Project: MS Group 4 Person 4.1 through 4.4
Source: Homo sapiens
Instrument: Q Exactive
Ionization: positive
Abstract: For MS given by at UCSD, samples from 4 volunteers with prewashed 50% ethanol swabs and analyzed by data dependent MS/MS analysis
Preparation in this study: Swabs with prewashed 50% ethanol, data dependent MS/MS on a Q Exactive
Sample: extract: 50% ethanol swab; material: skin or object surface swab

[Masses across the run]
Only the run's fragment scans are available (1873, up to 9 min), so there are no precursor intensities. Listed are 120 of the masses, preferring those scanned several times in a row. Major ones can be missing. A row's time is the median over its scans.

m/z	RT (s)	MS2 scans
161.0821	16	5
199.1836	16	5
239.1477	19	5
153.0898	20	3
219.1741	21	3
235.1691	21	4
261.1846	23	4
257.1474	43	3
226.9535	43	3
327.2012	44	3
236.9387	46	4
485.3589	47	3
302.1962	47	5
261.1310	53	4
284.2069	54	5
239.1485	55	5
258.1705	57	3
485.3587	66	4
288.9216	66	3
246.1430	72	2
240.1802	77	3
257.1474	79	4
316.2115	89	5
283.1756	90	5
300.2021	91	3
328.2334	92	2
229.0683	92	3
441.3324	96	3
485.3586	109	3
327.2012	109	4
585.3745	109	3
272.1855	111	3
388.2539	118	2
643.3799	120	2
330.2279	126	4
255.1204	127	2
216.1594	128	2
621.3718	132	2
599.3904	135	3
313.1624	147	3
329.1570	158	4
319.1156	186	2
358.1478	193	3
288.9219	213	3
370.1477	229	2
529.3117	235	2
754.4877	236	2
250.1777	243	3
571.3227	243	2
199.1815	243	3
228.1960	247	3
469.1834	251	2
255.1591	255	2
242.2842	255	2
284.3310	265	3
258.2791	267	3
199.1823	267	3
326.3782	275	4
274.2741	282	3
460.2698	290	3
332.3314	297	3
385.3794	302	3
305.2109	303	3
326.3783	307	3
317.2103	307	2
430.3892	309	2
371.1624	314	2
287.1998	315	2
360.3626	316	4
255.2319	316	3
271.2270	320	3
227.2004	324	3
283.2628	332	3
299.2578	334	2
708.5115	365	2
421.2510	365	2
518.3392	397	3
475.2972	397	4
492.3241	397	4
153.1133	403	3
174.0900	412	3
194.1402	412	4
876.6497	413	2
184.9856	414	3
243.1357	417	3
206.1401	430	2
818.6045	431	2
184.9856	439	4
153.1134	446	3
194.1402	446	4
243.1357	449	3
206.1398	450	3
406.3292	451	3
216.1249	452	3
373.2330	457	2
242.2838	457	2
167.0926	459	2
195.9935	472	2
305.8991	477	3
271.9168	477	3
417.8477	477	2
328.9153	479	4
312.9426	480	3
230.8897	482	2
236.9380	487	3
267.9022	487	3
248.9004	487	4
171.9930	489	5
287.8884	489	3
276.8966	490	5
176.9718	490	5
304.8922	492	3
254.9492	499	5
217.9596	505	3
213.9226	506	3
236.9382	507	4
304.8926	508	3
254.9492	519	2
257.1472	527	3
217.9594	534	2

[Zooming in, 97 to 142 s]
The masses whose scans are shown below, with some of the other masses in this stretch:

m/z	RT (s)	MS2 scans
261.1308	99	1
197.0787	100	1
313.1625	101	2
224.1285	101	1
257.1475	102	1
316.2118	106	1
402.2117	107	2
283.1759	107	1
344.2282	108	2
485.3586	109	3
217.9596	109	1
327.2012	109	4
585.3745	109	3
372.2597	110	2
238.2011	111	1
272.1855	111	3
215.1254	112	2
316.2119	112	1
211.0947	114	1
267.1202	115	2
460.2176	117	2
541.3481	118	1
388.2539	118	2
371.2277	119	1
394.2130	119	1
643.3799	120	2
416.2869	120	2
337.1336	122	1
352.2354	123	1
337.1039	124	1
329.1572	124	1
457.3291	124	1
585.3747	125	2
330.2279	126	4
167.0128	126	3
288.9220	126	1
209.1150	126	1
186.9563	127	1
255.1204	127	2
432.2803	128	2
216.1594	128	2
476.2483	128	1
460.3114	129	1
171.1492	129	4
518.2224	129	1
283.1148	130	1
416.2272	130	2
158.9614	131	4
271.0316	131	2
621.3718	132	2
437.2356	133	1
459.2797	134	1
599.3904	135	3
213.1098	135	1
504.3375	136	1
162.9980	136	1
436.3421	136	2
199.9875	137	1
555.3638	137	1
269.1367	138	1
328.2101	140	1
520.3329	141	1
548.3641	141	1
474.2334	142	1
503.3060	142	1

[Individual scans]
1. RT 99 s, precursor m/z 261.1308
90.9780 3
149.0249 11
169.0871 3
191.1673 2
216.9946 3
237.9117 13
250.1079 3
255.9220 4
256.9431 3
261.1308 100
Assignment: The ion is C10H22NaO6+. This ion alone may not settle the call.

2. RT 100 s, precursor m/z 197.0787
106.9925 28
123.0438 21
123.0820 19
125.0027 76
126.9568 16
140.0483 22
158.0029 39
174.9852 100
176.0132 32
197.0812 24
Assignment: Ion formula probably C8H14NaO4+. Some main peaks are unassigned, so the spectrum may be mixed.

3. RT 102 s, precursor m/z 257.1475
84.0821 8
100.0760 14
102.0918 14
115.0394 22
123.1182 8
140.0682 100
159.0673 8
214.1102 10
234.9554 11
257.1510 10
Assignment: The ion is C10H22N2NaO4+. A better scan would help confirm this. (p = 0.94)

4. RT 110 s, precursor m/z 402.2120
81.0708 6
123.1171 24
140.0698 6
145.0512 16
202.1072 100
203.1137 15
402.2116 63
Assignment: Ion C19H32NO8+, likely [M+H]+ of C19H31NO8; structure open. A better scan would help confirm this. (p = 0.85).
Structure candidates for C19H31NO8 [M+H]+, most likely first: CC1(C)CC(OC(=O)CCC(=O)O)CC(C)(C)N1CCOC(=O)CCC(=O)O (in silico): 17% | something else: 83%

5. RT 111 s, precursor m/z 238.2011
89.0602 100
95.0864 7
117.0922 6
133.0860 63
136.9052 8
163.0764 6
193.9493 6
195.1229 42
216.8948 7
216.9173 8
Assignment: Peaks explained: 117.0922 C6H13O2+, 95.0864 C7H11+, 89.0602 C4H9O2+. Ion C11H28NO4+, likely [M+NH4]+ of C11H24O4; structure open. Some main peaks are unassigned, so the spectrum may be mixed.

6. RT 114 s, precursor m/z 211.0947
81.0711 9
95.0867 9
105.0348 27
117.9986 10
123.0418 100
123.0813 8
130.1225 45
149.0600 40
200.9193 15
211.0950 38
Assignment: Not annotated.

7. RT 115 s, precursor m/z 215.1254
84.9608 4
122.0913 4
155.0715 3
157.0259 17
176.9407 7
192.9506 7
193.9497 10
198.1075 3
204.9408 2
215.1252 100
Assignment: No confident match or formula.

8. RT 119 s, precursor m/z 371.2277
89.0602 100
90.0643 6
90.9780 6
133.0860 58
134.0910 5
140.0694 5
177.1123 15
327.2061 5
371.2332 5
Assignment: Best structure, with high confidence: Octaethylene glycol, OCCOCCOCCOCCOCCOCCOCCOCCO (C16H34O9, [M+H]+). (p = 0.91). Likely class: Organooxygen compounds.
Structure candidates for C16H34O9 [M+H]+, most likely first: Octaethylene glycol, OCCOCCOCCOCCOCCOCCOCCOCCO: 91% | something else: 9%

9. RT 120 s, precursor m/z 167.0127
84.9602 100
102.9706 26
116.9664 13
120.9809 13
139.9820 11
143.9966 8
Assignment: Likely inorganic or metal-containing ion. (p = 0.80)

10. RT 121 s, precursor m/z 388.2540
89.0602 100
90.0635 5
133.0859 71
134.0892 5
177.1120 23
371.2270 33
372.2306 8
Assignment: Comes out with scan 8, and the two masses fit one molecule, C16H34O9, as [M+H]+ there and [M+NH4]+ here. Best structure, with high confidence: Octaethylene glycol, OCCOCCOCCOCCOCCOCCOCCOCCO (C16H34O9, [M+NH4]+). (p = 0.90). Likely class: Organooxygen compounds.
Structure candidates for C16H34O9 [M+NH4]+, most likely first: Octaethylene glycol, OCCOCCOCCOCCOCCOCCOCCOCCO: 90% | something else: 10%

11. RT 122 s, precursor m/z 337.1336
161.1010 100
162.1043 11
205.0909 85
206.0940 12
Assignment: Mass differences fit C5H8O4 to 205.0909, C6H8O6 to 161.1010.

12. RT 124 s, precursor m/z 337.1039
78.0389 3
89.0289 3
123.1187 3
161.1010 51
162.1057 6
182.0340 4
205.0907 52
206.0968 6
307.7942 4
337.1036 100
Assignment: The ion is C18H18NaO5+. This ion alone may not settle the call. Some main peaks are unassigned, so the spectrum may be mixed.

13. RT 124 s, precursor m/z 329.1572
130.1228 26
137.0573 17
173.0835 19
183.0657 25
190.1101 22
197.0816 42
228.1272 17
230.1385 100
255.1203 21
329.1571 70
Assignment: By mass alone: 130.1228 C7H16NO+.

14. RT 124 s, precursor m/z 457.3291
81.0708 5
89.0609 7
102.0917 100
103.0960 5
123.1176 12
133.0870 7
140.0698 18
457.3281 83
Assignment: By mass alone: 133.0870 C6H13O3+, 123.1176 C9H15+, 102.0917 C5H12NO+, 81.0708 C6H9+.

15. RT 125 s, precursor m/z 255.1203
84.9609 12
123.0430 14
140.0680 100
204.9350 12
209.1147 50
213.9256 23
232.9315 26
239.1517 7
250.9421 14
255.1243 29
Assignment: Mass differences fit CH2O2 to 209.1147.

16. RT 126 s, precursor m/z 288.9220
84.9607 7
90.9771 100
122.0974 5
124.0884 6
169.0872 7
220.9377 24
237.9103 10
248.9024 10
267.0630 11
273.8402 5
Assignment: Likely inorganic or metal-containing ion. (p = 0.80)

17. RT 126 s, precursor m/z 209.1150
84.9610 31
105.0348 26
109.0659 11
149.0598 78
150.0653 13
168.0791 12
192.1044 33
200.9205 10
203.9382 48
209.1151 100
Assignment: The ion is C10H18NaO3+.

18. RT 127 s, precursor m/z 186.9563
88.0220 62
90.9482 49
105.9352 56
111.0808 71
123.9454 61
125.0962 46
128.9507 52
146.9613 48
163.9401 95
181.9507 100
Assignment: Likely inorganic or metal-containing ion. (p = 0.65)

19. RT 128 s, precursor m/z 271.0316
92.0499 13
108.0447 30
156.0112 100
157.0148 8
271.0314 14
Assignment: Fragments: 156.0112 C6H6NO2S+, 108.0447 C6H6NO+. [M+H]+ of sulfamethizole (C9H10N4O2S2); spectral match. Cc1nnc(NS(=O)(=O)c2ccc(N)cc2)s1. Class: Benzenoids > Benzene and substituted derivatives.

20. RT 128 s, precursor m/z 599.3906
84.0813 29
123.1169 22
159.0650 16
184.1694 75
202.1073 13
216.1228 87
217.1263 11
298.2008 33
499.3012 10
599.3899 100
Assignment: Ion formula probably C31H55N2O9+. (p = 0.67)

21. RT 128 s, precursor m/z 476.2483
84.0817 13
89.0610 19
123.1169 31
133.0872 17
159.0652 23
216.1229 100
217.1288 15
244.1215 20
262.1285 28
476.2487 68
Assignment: By mass alone: 123.1169 C9H15+, 84.0817 C5H10N+.

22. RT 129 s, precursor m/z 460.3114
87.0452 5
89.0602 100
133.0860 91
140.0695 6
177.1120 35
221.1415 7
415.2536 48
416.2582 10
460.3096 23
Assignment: Mass differences fit C2H7N to 415.2536. Peaks explained: 415.2536 C18H39O10+, 177.1120 C8H17O4+, 133.0860 C6H13O3+, 89.0602 C4H9O2+, 87.0452 C4H7O2+. Tentatively PEG-10EO, CCOCCOCCOCCOCCOCCOCCOCCOCCOCCO (C20H42O10, [M+NH4]+). (p = 0.55). Likely class: Organooxygen compounds.
Structure candidates for C20H42O10 [M+NH4]+, most likely first: PEG-10EO, CCOCCOCCOCCOCCOCCOCCOCCOCCOCCO: 55% | something else: 45%

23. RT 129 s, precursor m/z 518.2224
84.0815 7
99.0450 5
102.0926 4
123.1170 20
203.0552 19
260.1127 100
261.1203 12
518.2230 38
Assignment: By mass alone: 123.1170 C9H15+, 99.0450 C5H7O2+, 84.0815 C5H10N+.

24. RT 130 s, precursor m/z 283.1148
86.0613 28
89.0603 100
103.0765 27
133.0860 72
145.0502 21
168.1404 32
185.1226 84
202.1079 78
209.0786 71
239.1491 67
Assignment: By mass alone: 145.0502 C6H9O4+, 89.0603 C4H9O2+. Possible markers: 89.0603 (polyethylene glycol unit).

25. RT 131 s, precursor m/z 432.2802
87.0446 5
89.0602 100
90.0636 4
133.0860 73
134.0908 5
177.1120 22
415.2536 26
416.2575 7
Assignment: Mass differences fit NH3 to 415.2536. [M+NH4]+ of C18H38O10, probably Nonaethylene glycol, OCCOCCOCCOCCOCCOCCOCCOCCOCCO. (p = 0.88). Likely class: Organooxygen compounds.
Structure candidates for C18H38O10 [M+NH4]+, most likely first: Nonaethylene glycol, OCCOCCOCCOCCOCCOCCOCCOCCOCCO: 88% | something else: 12%

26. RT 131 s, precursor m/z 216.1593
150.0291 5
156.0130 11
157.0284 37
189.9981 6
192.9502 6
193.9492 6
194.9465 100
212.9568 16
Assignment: Ion formula probably C11H22NO3+. A better scan would help confirm this. Some main peaks are unassigned, so the spectrum may be mixed.

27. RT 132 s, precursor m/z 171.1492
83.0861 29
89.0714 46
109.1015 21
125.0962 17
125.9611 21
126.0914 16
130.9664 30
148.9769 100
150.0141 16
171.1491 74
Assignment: Mass differences fit C2H7N to 126.0914. Ion formula probably C9H19N2O+.

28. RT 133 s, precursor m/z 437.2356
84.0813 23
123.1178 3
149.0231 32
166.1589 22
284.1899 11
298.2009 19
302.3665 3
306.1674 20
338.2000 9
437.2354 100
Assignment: Comes out with scan 25, and together they fit one molecule, C18H38O10, as [M+NH4]+ there and [M+Na]+ here. From this scan alone: By mass alone: 166.1589 C11H20N+, 123.1178 C9H15+, 84.0813 C5H10N+. Possible markers: 84.0813 (lysine or pipecolate immonium).

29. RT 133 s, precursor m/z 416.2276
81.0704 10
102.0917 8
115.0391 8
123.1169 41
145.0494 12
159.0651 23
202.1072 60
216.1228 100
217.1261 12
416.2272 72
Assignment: Ion C20H34NO8+, likely [M+H]+ of C20H33NO8; structure open. (p = 0.96)

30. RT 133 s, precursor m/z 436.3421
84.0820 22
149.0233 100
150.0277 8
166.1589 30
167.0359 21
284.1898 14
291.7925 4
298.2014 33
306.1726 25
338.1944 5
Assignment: Ion formula probably C26H46NO4+. (p = 0.84) Likely class: Benzene and substituted derivatives. A better scan would help confirm this.

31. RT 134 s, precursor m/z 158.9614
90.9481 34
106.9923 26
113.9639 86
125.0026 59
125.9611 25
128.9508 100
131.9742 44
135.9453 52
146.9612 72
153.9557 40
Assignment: Likely salt cluster ion. (p = 0.80)

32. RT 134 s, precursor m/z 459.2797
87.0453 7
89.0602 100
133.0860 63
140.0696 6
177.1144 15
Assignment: Best structure, with high confidence: decaethylene glycol, OCCOCCOCCOCCOCCOCCOCCOCCOCCOCCO (C20H42O11, [M+H]+). (p = 0.91). Likely class: Organooxygen compounds.
Structure candidates for C20H42O11 [M+H]+, most likely first: decaethylene glycol, OCCOCCOCCOCCOCCOCCOCCOCCOCCOCCO: 91% | something else: 9%

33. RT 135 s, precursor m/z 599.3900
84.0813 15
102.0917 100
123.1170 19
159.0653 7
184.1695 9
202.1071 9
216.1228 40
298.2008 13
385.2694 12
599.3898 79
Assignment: By mass alone: 123.1170 C9H15+, 102.0917 C5H12NO+, 84.0813 C5H10N+.

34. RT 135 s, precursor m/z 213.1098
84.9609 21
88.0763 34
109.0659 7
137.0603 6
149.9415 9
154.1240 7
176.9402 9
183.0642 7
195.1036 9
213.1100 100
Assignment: By mass alone: 88.0763 C4H10NO+.

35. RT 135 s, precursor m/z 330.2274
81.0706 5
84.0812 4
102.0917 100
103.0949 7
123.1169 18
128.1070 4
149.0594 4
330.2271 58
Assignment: Ion C17H32NO5+, likely [M+H]+ of C17H31NO5; structure open. (p = 0.90). Likely class: Fatty Acyls.
Structure candidates for C17H31NO5 [M+H]+, most likely first: CCOC(=O)CCC(=O)OC1CC(C)(C)N(CCO)C(C)(C)C1 (in silico): 20% | CCOC(=O)CCC(=O)OC(C)N1C(C)(C)CC(O)CC1(C)C: 3% | something else: 77%

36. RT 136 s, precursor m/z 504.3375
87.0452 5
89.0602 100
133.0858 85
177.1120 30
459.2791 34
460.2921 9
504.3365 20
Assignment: Tentatively CCOCCOCCOCCOCCOCCOCCOCCOCCOCCOCCO (C22H46O11, [M+NH4]+). (p = 0.63). Likely class: Organooxygen compounds.
Structure candidates for C22H46O11 [M+NH4]+, most likely first: CCOCCOCCOCCOCCOCCOCCOCCOCCOCCOCCO: 63% | OCCOCCOCCOCCOCCCCOCCOCCOCCOCCOCCO: 3% | something else: 34%

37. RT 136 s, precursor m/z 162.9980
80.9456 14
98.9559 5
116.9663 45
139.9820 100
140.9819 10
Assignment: Likely inorganic or metal-containing ion. (p = 0.80)

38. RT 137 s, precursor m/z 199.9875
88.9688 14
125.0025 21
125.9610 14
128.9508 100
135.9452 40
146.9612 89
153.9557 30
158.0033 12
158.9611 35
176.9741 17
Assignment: Likely inorganic or metal-containing ion. (p = 0.80)

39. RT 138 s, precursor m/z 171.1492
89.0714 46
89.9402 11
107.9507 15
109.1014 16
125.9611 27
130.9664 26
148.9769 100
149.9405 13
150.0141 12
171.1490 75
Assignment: Ion formula probably C9H19N2O+. This ion alone may not settle the call. Some main peaks are unassigned, so the spectrum may be mixed.

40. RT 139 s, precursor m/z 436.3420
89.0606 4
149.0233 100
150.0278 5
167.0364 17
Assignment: Ion C26H46NO4+, likely [M+NH4]+ of C26H42O4; structure open. (p = 0.83). Likely class: Benzene and substituted derivatives.
Structure candidates for C26H42O4 [M+NH4]+, most likely first: Dinonyl phthalate, CCCCCCCCCOC(=O)c1ccccc1C(=O)OCCCCCCCCC: 10% | dinonan-2-yl benzene-1,3-dicarboxylate, CCCCCCCC(C)OC(=O)c1cccc(C(=O)OC(C)CCCCCCC)c1: 3% | Di(2,6-dimethyl-4-heptyl) phthalate, CC(C)CC(CC(C)C)OC(=O)c1ccccc1C(=O)OC(CC(C)C)CC(C)C: 3% | something else: 84%

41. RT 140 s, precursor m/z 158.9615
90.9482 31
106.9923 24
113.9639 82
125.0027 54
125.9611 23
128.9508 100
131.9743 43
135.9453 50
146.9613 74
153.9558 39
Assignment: Likely salt cluster ion. (p = 0.80)

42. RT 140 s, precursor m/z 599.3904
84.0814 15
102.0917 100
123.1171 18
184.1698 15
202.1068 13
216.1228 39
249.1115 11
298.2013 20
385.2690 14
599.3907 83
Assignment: By mass alone: 123.1171 C9H15+, 102.0917 C5H12NO+, 84.0814 C5H10N+.

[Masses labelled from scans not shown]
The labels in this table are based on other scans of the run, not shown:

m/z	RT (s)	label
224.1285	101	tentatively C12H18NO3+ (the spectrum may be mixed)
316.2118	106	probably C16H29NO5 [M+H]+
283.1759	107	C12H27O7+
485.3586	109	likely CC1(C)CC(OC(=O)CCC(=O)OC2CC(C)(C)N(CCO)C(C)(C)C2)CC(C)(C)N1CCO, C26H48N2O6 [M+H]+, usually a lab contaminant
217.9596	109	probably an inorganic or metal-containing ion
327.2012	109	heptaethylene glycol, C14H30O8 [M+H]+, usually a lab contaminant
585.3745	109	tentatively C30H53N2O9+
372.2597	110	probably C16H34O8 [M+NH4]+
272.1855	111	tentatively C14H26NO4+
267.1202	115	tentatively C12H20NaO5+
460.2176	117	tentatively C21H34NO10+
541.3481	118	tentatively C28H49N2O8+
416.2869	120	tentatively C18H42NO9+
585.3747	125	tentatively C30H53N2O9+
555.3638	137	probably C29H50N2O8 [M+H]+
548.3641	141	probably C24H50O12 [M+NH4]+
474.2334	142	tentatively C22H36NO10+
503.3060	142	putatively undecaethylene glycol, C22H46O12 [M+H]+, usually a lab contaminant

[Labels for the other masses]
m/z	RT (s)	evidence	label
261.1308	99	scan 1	probably C10H22NaO6+
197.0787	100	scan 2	tentatively C8H14NaO4+ (the spectrum may be mixed)
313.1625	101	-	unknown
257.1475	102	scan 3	probably C10H22N2NaO4+
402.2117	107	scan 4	probably C19H31NO8 [M+H]+
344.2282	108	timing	probably [M+NH4]+ of the molecule that gives 327.2012 (heptaethylene glycol), usually a lab contaminant
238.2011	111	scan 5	probably C11H24O4 [M+NH4]+ (the spectrum may be mixed)
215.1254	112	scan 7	unknown
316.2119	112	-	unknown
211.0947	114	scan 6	unknown
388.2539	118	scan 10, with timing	probably [M+NH4]+ of the molecule that gives 371.2277 (Octaethylene glycol), usually a lab contaminant
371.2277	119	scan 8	Octaethylene glycol, C16H34O9 [M+H]+, usually a lab contaminant
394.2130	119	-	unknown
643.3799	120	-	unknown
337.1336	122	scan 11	unknown
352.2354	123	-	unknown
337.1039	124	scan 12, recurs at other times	probably C18H18NaO5+ (the spectrum may be mixed) (perhaps background, or a peak's tail)
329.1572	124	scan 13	unknown
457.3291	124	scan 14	unknown
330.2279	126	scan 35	probably C17H31NO5 [M+H]+
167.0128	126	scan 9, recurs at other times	probably an inorganic or metal-containing ion (perhaps background, or a peak's tail)
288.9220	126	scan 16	probably an inorganic or metal-containing ion
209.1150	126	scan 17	probably C10H18NaO3+
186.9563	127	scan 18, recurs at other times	probably an inorganic or metal-containing ion (perhaps background, or a peak's tail)
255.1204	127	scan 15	unknown
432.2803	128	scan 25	likely Nonaethylene glycol, C18H38O10 [M+NH4]+, usually a lab contaminant
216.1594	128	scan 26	tentatively C11H22NO3+ (the spectrum may be mixed)
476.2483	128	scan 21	unknown
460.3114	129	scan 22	tentatively PEG-10EO, C20H42O10 [M+NH4]+, usually a lab contaminant
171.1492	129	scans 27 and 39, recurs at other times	tentatively C9H19N2O+ (perhaps background, or a peak's tail)
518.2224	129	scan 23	unknown
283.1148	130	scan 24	unknown
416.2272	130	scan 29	probably C20H33NO8 [M+H]+
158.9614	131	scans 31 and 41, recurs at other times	probably a salt cluster ion (perhaps background, or a peak's tail)
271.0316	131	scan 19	putatively sulfamethizole, C9H10N4O2S2 [M+H]+, often an added standard
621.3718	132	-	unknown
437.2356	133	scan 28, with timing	probably [M+Na]+ of the molecule that gives 432.2803 (likely Nonaethylene glycol), usually a lab contaminant
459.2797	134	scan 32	decaethylene glycol, C20H42O11 [M+H]+, usually a lab contaminant
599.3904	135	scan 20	tentatively C31H55N2O9+
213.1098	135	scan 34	unknown
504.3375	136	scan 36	tentatively CCOCCOCCOCCOCCOCCOCCOCCOCCOCCOCCO, C22H46O11 [M+NH4]+, usually a lab contaminant
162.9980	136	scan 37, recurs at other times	probably an inorganic or metal-containing ion (perhaps background, or a peak's tail)
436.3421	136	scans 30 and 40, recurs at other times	probably C26H42O4 [M+NH4]+ (perhaps background, or a peak's tail)
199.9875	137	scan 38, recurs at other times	probably an inorganic or metal-containing ion (perhaps background, or a peak's tail)
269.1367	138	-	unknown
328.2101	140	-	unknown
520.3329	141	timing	probably [M+NH4]+ of the molecule that gives 503.3060 (putatively undecaethylene glycol), usually a lab contaminant

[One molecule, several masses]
- At 109 s, 2 masses probably come from one molecule, heptaethylene glycol (C14H30O8), usually a lab contaminant: 327.2012 [M+H]+ and 344.2282 [M+NH4]+.
- At 119 s, 2 masses probably come from one molecule, Octaethylene glycol (C16H34O9), usually a lab contaminant: 371.2277 [M+H]+ and 388.2539 [M+NH4]+.
- At 128 s, 2 masses probably come from one molecule, likely Nonaethylene glycol (C18H38O10), usually a lab contaminant: 432.2803 [M+NH4]+ and 437.2356 [M+Na]+.
- At 142 s, 2 masses probably come from one molecule, putatively undecaethylene glycol (C22H46O12), usually a lab contaminant: 503.3060 [M+H]+ and 520.3329 [M+NH4]+.